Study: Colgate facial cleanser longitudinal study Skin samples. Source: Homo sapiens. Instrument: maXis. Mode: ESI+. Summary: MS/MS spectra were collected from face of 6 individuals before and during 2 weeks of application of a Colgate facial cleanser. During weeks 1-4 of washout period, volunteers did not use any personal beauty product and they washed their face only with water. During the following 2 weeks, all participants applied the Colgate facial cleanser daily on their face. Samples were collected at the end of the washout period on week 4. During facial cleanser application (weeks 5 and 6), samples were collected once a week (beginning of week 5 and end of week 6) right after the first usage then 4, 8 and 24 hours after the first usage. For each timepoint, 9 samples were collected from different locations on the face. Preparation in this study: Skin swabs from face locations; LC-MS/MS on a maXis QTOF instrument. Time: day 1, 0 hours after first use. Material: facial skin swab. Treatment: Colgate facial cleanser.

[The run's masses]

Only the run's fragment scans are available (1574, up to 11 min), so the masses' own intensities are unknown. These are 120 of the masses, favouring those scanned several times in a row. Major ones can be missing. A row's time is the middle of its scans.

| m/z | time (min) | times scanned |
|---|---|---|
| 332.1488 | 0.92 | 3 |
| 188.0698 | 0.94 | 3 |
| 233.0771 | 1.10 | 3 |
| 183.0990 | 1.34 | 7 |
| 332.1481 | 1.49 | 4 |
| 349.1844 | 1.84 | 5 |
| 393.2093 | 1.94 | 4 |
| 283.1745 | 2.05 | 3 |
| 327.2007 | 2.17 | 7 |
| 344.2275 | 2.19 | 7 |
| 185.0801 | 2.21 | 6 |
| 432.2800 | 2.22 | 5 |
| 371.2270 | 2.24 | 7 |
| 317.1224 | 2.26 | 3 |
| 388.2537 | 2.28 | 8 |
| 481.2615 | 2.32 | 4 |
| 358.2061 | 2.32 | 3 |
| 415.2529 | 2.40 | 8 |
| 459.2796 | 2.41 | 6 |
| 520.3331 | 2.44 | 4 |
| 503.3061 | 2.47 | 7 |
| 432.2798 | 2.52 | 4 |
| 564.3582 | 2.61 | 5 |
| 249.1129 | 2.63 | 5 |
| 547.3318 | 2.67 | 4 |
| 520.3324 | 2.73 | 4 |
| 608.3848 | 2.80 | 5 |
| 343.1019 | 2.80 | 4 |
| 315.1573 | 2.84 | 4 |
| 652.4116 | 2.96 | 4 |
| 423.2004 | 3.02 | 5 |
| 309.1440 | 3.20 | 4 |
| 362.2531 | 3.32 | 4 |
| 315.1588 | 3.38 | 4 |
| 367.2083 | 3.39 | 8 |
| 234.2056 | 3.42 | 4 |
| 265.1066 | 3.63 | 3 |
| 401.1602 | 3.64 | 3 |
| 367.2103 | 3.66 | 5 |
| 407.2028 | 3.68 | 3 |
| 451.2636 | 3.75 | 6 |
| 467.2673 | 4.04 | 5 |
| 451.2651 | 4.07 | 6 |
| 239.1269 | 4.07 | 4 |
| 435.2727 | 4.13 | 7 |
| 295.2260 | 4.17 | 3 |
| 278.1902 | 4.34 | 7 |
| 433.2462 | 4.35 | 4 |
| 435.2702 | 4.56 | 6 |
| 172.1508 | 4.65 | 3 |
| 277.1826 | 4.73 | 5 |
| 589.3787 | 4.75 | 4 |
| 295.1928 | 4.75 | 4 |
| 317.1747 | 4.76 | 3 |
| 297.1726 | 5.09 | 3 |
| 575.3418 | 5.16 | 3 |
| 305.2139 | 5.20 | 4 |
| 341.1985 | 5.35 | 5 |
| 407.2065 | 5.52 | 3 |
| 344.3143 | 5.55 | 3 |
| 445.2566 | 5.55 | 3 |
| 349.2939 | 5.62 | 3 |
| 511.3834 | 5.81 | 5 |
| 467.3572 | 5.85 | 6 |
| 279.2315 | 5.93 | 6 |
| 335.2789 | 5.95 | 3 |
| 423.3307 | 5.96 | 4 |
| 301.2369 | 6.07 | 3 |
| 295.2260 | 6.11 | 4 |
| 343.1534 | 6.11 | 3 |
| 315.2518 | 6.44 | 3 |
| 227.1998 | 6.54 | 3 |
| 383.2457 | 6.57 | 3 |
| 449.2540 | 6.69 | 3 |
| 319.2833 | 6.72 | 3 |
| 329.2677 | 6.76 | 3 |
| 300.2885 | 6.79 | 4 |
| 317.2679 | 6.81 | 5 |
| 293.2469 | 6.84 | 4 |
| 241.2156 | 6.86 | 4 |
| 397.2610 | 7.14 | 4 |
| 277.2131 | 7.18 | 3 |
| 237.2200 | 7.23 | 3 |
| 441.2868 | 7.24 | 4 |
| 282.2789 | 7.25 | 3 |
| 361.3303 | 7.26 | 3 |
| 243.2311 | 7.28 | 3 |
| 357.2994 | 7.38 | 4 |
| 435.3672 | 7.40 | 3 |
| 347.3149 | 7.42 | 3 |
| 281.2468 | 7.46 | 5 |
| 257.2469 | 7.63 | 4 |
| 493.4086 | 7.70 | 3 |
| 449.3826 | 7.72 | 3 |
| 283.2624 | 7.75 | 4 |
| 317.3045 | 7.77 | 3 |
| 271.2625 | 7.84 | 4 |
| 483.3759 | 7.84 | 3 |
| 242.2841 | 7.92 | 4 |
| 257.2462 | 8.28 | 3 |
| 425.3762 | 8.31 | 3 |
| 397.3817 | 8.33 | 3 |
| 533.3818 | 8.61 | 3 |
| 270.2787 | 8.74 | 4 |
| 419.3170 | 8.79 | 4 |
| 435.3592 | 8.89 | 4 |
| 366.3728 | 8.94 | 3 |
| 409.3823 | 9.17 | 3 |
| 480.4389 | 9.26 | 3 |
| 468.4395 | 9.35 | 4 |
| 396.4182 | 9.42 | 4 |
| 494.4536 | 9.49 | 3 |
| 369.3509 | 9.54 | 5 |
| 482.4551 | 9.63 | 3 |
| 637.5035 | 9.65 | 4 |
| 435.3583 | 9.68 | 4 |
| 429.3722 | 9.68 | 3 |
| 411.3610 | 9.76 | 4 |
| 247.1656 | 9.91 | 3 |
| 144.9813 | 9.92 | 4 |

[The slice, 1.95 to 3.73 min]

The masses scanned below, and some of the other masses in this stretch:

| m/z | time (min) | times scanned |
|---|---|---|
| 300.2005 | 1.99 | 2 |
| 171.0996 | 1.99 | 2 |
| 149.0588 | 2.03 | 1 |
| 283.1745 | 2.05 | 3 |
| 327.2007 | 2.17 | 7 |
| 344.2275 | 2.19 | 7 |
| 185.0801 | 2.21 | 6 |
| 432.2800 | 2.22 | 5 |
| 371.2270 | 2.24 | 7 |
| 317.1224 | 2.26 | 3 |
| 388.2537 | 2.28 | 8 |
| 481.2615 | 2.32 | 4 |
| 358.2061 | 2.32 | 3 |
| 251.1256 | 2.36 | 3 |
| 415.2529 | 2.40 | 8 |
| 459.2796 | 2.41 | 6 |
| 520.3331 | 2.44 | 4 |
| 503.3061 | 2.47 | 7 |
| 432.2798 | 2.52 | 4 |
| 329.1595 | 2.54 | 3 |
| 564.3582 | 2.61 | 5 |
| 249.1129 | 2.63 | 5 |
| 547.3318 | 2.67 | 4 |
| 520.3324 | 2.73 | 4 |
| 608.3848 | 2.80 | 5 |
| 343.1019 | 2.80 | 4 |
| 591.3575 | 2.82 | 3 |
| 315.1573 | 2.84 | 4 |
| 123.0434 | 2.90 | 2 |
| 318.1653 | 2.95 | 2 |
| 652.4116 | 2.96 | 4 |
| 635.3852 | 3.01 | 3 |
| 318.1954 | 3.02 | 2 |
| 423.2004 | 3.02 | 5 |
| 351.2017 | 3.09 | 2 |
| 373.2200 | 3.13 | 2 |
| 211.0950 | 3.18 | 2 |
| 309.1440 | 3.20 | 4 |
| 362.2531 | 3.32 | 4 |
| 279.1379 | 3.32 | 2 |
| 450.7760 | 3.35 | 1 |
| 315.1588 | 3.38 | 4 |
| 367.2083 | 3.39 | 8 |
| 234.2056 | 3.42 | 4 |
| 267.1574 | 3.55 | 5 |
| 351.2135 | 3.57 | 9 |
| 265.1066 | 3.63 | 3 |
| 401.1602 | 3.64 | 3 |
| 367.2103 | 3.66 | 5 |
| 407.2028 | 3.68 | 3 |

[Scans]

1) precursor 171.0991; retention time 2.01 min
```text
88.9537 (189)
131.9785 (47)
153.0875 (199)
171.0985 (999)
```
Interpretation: Precursor loses H2O to 153.0875. Tentative composition C7H16NaO3+. This scan alone may not settle the call.

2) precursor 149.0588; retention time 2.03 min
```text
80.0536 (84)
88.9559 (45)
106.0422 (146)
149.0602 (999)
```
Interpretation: Tentative composition C9H9O2+. (p = 0.51).
Possible structures for C9H8O2 [M+H]+ (probability): C=Cc1c(O)cc2c(c1C)O2: 0.17; something else: 0.83

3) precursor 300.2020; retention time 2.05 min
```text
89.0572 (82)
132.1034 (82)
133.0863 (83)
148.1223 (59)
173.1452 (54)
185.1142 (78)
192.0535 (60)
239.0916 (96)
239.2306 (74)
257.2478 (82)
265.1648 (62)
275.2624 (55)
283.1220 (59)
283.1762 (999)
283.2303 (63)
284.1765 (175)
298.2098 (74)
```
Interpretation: Precursor loses NH3 to 283.1762. Tentative composition C12H30NO7+. This ion alone may not settle the call. (p = 0.70)

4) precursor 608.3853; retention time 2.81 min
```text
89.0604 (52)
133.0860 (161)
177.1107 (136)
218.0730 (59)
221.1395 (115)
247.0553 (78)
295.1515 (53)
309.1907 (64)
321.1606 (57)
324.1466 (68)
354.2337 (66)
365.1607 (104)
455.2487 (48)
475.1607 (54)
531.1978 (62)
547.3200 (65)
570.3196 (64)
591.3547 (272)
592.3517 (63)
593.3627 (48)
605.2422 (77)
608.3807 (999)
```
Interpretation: Tentative composition C26H58NO14+.

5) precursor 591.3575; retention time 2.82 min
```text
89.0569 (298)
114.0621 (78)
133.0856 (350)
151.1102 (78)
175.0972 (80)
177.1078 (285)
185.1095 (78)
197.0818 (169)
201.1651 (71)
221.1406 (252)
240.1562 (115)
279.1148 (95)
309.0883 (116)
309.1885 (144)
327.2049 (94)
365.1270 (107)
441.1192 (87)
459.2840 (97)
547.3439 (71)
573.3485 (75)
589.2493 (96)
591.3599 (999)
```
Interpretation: Precursor loses H2O to 573.3485. Tentative composition C26H55O14+. This scan alone may not settle the call.

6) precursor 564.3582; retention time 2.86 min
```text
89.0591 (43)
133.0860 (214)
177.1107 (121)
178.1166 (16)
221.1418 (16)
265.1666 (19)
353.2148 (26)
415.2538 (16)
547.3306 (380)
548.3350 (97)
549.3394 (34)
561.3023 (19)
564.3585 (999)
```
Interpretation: Precursor loses NH3 to 547.3306. [M+NH4]+ of C24H50O13, probably dodecaethylene glycol, OCCOCCOCCOCCOCCOCCOCCOCCOCCOCCOCCOCCO. (p = 0.79). Likely class: Organooxygen compounds.
Possible structures for C24H50O13 [M+NH4]+ (probability): dodecaethylene glycol, OCCOCCOCCOCCOCCOCCOCCOCCOCCOCCOCCOCCO: 0.79; something else: 0.21

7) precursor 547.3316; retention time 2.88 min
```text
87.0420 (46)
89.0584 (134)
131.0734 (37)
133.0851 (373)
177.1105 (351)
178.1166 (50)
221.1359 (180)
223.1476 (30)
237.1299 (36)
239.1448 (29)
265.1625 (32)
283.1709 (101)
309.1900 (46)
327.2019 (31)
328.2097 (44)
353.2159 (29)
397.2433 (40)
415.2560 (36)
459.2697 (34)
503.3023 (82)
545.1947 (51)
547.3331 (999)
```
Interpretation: Comes out with scan 6, and together they fit one molecule, C24H50O13, as [M+NH4]+ there and [M+H]+ here. Fragment formulas: 177.1105 C8H17O4+, 133.0851 C6H13O3+, 89.0584 C4H9O2+. [M+H]+ of C24H50O13; best candidate, uncertain: dodecaethylene glycol, OCCOCCOCCOCCOCCOCCOCCOCCOCCOCCOCCOCCO. (p = 0.68). Likely class: Organooxygen compounds.
Possible structures for C24H50O13 [M+H]+ (probability): dodecaethylene glycol, OCCOCCOCCOCCOCCOCCOCCOCCOCCOCCOCCOCCO: 0.68; something else: 0.32

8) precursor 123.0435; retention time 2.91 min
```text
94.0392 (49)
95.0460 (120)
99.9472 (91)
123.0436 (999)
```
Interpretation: C7H7O2+; most likely C7H6O2 as [M+H]+. No structure assigned.

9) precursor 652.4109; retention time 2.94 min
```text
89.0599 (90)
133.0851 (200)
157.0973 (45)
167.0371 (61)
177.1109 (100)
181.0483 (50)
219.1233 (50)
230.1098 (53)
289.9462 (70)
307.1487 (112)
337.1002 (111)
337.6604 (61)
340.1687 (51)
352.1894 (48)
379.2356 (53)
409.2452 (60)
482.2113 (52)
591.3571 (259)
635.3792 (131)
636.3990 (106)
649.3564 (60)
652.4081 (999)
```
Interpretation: Tentative composition C28H62NO15+. (p = 0.75)

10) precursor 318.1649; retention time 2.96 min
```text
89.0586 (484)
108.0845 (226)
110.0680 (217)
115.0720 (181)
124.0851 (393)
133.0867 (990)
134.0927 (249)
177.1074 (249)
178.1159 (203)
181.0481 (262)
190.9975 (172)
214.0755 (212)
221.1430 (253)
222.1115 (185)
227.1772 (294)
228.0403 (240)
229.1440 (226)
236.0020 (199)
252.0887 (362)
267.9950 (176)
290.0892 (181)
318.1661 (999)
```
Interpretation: Tentative composition C16H25NNaO4+. This ion alone may not settle the call.

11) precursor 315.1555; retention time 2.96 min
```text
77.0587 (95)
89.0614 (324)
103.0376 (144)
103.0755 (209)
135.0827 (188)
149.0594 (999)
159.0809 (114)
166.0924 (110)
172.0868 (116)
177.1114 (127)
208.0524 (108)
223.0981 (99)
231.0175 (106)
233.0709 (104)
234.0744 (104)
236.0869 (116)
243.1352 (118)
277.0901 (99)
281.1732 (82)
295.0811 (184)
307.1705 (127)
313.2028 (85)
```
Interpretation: C19H23O4+; most likely C19H22O4 as [M+H]+. No structure assigned. This scan alone may not settle the call. (p = 0.73)

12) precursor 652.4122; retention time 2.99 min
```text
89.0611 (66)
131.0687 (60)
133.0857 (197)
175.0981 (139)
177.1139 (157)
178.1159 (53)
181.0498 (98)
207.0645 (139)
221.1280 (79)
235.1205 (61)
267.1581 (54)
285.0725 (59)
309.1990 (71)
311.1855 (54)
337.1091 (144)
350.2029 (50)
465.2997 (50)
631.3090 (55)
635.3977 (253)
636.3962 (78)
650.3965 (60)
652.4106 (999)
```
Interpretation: Tentative composition C28H62NO15+.

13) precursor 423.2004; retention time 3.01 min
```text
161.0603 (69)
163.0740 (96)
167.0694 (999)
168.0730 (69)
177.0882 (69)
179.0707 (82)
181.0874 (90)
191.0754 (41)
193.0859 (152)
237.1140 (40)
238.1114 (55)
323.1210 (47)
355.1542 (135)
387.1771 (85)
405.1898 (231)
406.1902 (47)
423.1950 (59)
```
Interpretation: Precursor loses H2O to 405.1898. Assigned ions: 405.1898 C22H29O7+, 355.1542 C21H23O5+, 193.0859 C11H13O3+, 167.0694 C9H11O3+. [M+H]+ of C22H30O8; best candidate, uncertain: 5,5'-Dimethoxysecoisolariciresinol, COc1cc(CC(CO)C(CO)Cc2cc(OC)c(O)c(OC)c2)cc(OC)c1O. (p = 0.56). Likely class: Dibenzylbutane lignans.
Possible structures for C22H30O8 [M+H]+ (probability): 5,5'-Dimethoxysecoisolariciresinol, COc1cc(CC(CO)C(CO)Cc2cc(OC)c(O)c(OC)c2)cc(OC)c1O: 0.56; something else: 0.44

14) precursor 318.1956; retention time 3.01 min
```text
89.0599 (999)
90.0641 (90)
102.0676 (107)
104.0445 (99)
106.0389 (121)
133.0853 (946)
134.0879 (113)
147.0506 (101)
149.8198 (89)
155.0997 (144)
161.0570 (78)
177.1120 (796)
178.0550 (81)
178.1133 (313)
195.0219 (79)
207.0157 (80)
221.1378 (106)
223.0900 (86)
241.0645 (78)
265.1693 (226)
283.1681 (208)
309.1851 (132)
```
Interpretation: Low-mass fragments fit 89.0599 C4H9O2+.

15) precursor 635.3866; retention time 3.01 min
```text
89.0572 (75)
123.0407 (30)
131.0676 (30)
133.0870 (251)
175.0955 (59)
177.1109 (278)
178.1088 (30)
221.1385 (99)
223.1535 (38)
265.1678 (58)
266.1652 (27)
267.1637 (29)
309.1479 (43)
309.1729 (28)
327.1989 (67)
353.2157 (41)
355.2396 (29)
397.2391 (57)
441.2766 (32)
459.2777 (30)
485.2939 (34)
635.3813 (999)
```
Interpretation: [M+H]+ of C28H58O15, probably HO-PEG14-OH, OCCOCCOCCOCCOCCOCCOCCOCCOCCOCCOCCOCCOCCOCCO. (p = 0.83). Likely class: Organooxygen compounds.
Possible structures for C28H58O15 [M+H]+ (probability): HO-PEG14-OH, OCCOCCOCCOCCOCCOCCOCCOCCOCCOCCOCCOCCOCCOCCO: 0.83; something else: 0.17

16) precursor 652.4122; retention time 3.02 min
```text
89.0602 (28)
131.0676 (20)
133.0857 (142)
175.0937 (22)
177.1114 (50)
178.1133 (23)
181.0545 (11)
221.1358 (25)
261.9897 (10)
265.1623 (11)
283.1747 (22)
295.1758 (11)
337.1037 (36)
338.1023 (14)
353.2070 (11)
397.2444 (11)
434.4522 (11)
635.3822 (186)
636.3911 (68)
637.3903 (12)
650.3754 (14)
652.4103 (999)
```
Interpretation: Elutes with scan 15, and together they fit one molecule, C28H58O15, as [M+H]+ there and [M+NH4]+ here. Precursor loses NH3 to 635.3822. [M+NH4]+ of C28H58O15, probably HO-PEG14-OH, OCCOCCOCCOCCOCCOCCOCCOCCOCCOCCOCCOCCOCCOCCO. (p = 0.78). Likely class: Organooxygen compounds.
Possible structures for C28H58O15 [M+NH4]+ (probability): HO-PEG14-OH, OCCOCCOCCOCCOCCOCCOCCOCCOCCOCCOCCOCCOCCOCCO: 0.78; something else: 0.22

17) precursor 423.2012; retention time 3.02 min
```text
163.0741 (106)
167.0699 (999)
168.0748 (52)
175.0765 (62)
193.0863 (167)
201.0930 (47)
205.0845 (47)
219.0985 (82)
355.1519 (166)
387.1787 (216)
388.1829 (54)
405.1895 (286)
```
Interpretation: Precursor loses H2O to 405.1895, 2 H2O to 387.1787. Assigned product ions: 405.1895 C22H29O7+, 387.1787 C22H27O6+, 355.1519 C21H23O5+, 193.0863 C11H13O3+, 167.0699 C9H11O3+, 163.0741 C10H11O2+. [M+H]+ of C22H30O8; best candidate, uncertain: 5,5'-Dimethoxysecoisolariciresinol, COc1cc(CC(CO)C(CO)Cc2cc(OC)c(O)c(OC)c2)cc(OC)c1O. (p = 0.56). Likely class: Dibenzylbutane lignans.
Possible structures for C22H30O8 [M+H]+ (probability): 5,5'-Dimethoxysecoisolariciresinol, COc1cc(CC(CO)C(CO)Cc2cc(OC)c(O)c(OC)c2)cc(OC)c1O: 0.56; something else: 0.44

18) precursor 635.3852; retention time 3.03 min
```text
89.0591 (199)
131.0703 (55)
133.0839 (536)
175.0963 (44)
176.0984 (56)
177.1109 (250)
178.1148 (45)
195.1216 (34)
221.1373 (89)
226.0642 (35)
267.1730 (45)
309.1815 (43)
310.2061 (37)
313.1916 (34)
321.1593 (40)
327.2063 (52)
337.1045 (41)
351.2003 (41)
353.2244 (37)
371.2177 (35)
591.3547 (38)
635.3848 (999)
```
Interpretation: Tentative composition C28H59O15+. This scan alone may not settle the call. (p = 0.74)

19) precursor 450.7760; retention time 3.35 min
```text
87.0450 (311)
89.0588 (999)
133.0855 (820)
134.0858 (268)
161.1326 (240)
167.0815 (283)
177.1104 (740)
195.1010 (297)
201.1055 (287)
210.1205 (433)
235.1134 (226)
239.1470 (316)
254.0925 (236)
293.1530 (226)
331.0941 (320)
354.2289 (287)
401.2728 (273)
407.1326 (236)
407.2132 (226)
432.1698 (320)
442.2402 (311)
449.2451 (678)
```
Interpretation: Low-mass fragments fit 161.1326 C12H17+, 89.0588 C4H9O2+, 87.0450 C4H7O2+.

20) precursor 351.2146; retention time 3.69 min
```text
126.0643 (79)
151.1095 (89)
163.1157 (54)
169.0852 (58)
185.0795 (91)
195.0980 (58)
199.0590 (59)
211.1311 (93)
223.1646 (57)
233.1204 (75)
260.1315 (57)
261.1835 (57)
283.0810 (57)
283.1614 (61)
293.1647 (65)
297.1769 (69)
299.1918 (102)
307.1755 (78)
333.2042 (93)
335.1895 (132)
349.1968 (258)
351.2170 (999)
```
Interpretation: Precursor loses H2O to 333.2042. Tentative composition C20H31O5+. This scan alone may not settle the call.

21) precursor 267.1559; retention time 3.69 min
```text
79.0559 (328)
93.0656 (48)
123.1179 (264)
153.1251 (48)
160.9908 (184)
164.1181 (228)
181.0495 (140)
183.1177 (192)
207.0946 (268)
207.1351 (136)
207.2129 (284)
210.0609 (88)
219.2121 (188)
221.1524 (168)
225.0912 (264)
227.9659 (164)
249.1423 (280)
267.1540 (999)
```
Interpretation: Precursor loses C2H4O2 to 207.1351. Tentative composition C13H24NaO4+. This scan alone may not settle the call.

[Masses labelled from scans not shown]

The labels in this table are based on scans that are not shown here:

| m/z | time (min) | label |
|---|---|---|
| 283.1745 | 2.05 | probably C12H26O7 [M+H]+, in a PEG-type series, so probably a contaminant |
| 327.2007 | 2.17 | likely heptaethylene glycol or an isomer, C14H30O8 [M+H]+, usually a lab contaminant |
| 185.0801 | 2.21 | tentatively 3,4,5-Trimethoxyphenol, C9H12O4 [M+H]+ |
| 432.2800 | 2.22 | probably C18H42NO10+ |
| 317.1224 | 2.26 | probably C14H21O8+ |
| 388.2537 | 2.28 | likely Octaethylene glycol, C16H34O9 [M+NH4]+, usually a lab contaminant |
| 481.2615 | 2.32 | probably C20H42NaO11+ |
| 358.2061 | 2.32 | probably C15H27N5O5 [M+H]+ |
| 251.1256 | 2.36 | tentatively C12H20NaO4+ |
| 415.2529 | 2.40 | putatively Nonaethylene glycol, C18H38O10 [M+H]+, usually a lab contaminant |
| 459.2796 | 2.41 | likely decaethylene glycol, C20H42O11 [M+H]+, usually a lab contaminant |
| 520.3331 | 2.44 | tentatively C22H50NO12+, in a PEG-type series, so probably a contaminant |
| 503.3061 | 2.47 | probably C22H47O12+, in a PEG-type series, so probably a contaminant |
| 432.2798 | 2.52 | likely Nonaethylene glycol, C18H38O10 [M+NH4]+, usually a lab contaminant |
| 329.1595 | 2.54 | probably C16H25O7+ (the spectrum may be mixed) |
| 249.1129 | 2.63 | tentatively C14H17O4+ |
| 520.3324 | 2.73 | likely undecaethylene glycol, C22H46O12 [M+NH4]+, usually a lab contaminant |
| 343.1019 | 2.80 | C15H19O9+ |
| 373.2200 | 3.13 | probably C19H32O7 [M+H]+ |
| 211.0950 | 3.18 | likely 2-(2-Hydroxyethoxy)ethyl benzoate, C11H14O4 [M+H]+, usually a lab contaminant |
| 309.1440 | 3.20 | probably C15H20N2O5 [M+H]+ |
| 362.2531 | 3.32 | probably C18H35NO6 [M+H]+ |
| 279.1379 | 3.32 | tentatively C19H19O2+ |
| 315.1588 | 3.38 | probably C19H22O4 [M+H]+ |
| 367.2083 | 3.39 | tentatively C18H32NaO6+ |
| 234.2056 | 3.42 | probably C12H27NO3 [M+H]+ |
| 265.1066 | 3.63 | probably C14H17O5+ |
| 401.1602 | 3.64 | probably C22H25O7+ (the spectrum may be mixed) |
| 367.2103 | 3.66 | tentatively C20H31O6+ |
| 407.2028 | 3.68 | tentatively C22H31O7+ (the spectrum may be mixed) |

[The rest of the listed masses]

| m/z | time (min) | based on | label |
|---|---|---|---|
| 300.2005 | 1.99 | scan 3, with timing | probably [M+NH4]+ of the molecule that gives 283.1745 (C12H26O7), in a PEG-type series, so probably a contaminant |
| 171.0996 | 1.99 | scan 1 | tentatively C7H16NaO3+ |
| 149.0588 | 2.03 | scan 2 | tentatively C9H9O2+ |
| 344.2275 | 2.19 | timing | probably [M+NH4]+ of the molecule that gives 327.2007 (likely heptaethylene glycol or an isomer), usually a lab contaminant |
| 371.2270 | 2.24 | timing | probably [M+H]+ of the molecule that gives 388.2537 (likely Octaethylene glycol), usually a lab contaminant |
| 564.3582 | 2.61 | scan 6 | likely dodecaethylene glycol, C24H50O13 [M+NH4]+, usually a lab contaminant |
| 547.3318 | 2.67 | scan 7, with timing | probably [M+H]+ of the molecule that gives 564.3582 (likely dodecaethylene glycol), usually a lab contaminant |
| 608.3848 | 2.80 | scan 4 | tentatively C26H58NO14+, in a PEG-type series, so probably a contaminant |
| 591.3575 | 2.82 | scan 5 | tentatively C26H55O14+, in a PEG-type series, so probably a contaminant |
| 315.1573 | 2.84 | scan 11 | probably C19H22O4 [M+H]+ |
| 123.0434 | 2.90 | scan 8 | probably C7H6O2 [M+H]+ |
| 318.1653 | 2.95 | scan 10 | tentatively C16H25NNaO4+, in a PEG-type series, so probably a contaminant |
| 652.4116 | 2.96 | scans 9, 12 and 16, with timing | probably [M+NH4]+ of the molecule that gives 635.3852 (likely HO-PEG14-OH), usually a lab contaminant |
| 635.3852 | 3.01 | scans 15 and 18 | likely HO-PEG14-OH, C28H58O15 [M+H]+, usually a lab contaminant |
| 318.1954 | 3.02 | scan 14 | not assigned |
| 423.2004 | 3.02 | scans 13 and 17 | tentatively 5,5'-Dimethoxysecoisolariciresinol, C22H30O8 [M+H]+ |
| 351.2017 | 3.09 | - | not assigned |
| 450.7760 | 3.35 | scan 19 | not assigned |
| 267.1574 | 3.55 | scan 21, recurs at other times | tentatively C13H24NaO4+ (perhaps background, or a peak's tail) |
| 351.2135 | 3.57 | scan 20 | tentatively C20H31O5+ |

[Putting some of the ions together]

- At 2.05 min, 2 masses probably come from one molecule, C12H26O7, in a PEG-type series, so probably a contaminant: 283.1745 [M+H]+ and 300.2005 [M+NH4]+.
- At 2.17 min, 2 masses probably come from one molecule, likely heptaethylene glycol or an isomer (C14H30O8), usually a lab contaminant: 327.2007 [M+H]+ and 344.2275 [M+NH4]+.
- At 2.28 min, 2 masses probably come from one molecule, likely Octaethylene glycol (C16H34O9), usually a lab contaminant: 388.2537 [M+NH4]+ and 371.2270 [M+H]+.
- At 2.61 min, 2 masses probably come from one molecule, likely dodecaethylene glycol (C24H50O13), usually a lab contaminant: 564.3582 [M+NH4]+ and 547.3318 [M+H]+.
- At 3.01 min, 2 masses probably come from one molecule, likely HO-PEG14-OH (C28H58O15), usually a lab contaminant: 635.3852 [M+H]+ and 652.4116 [M+NH4]+.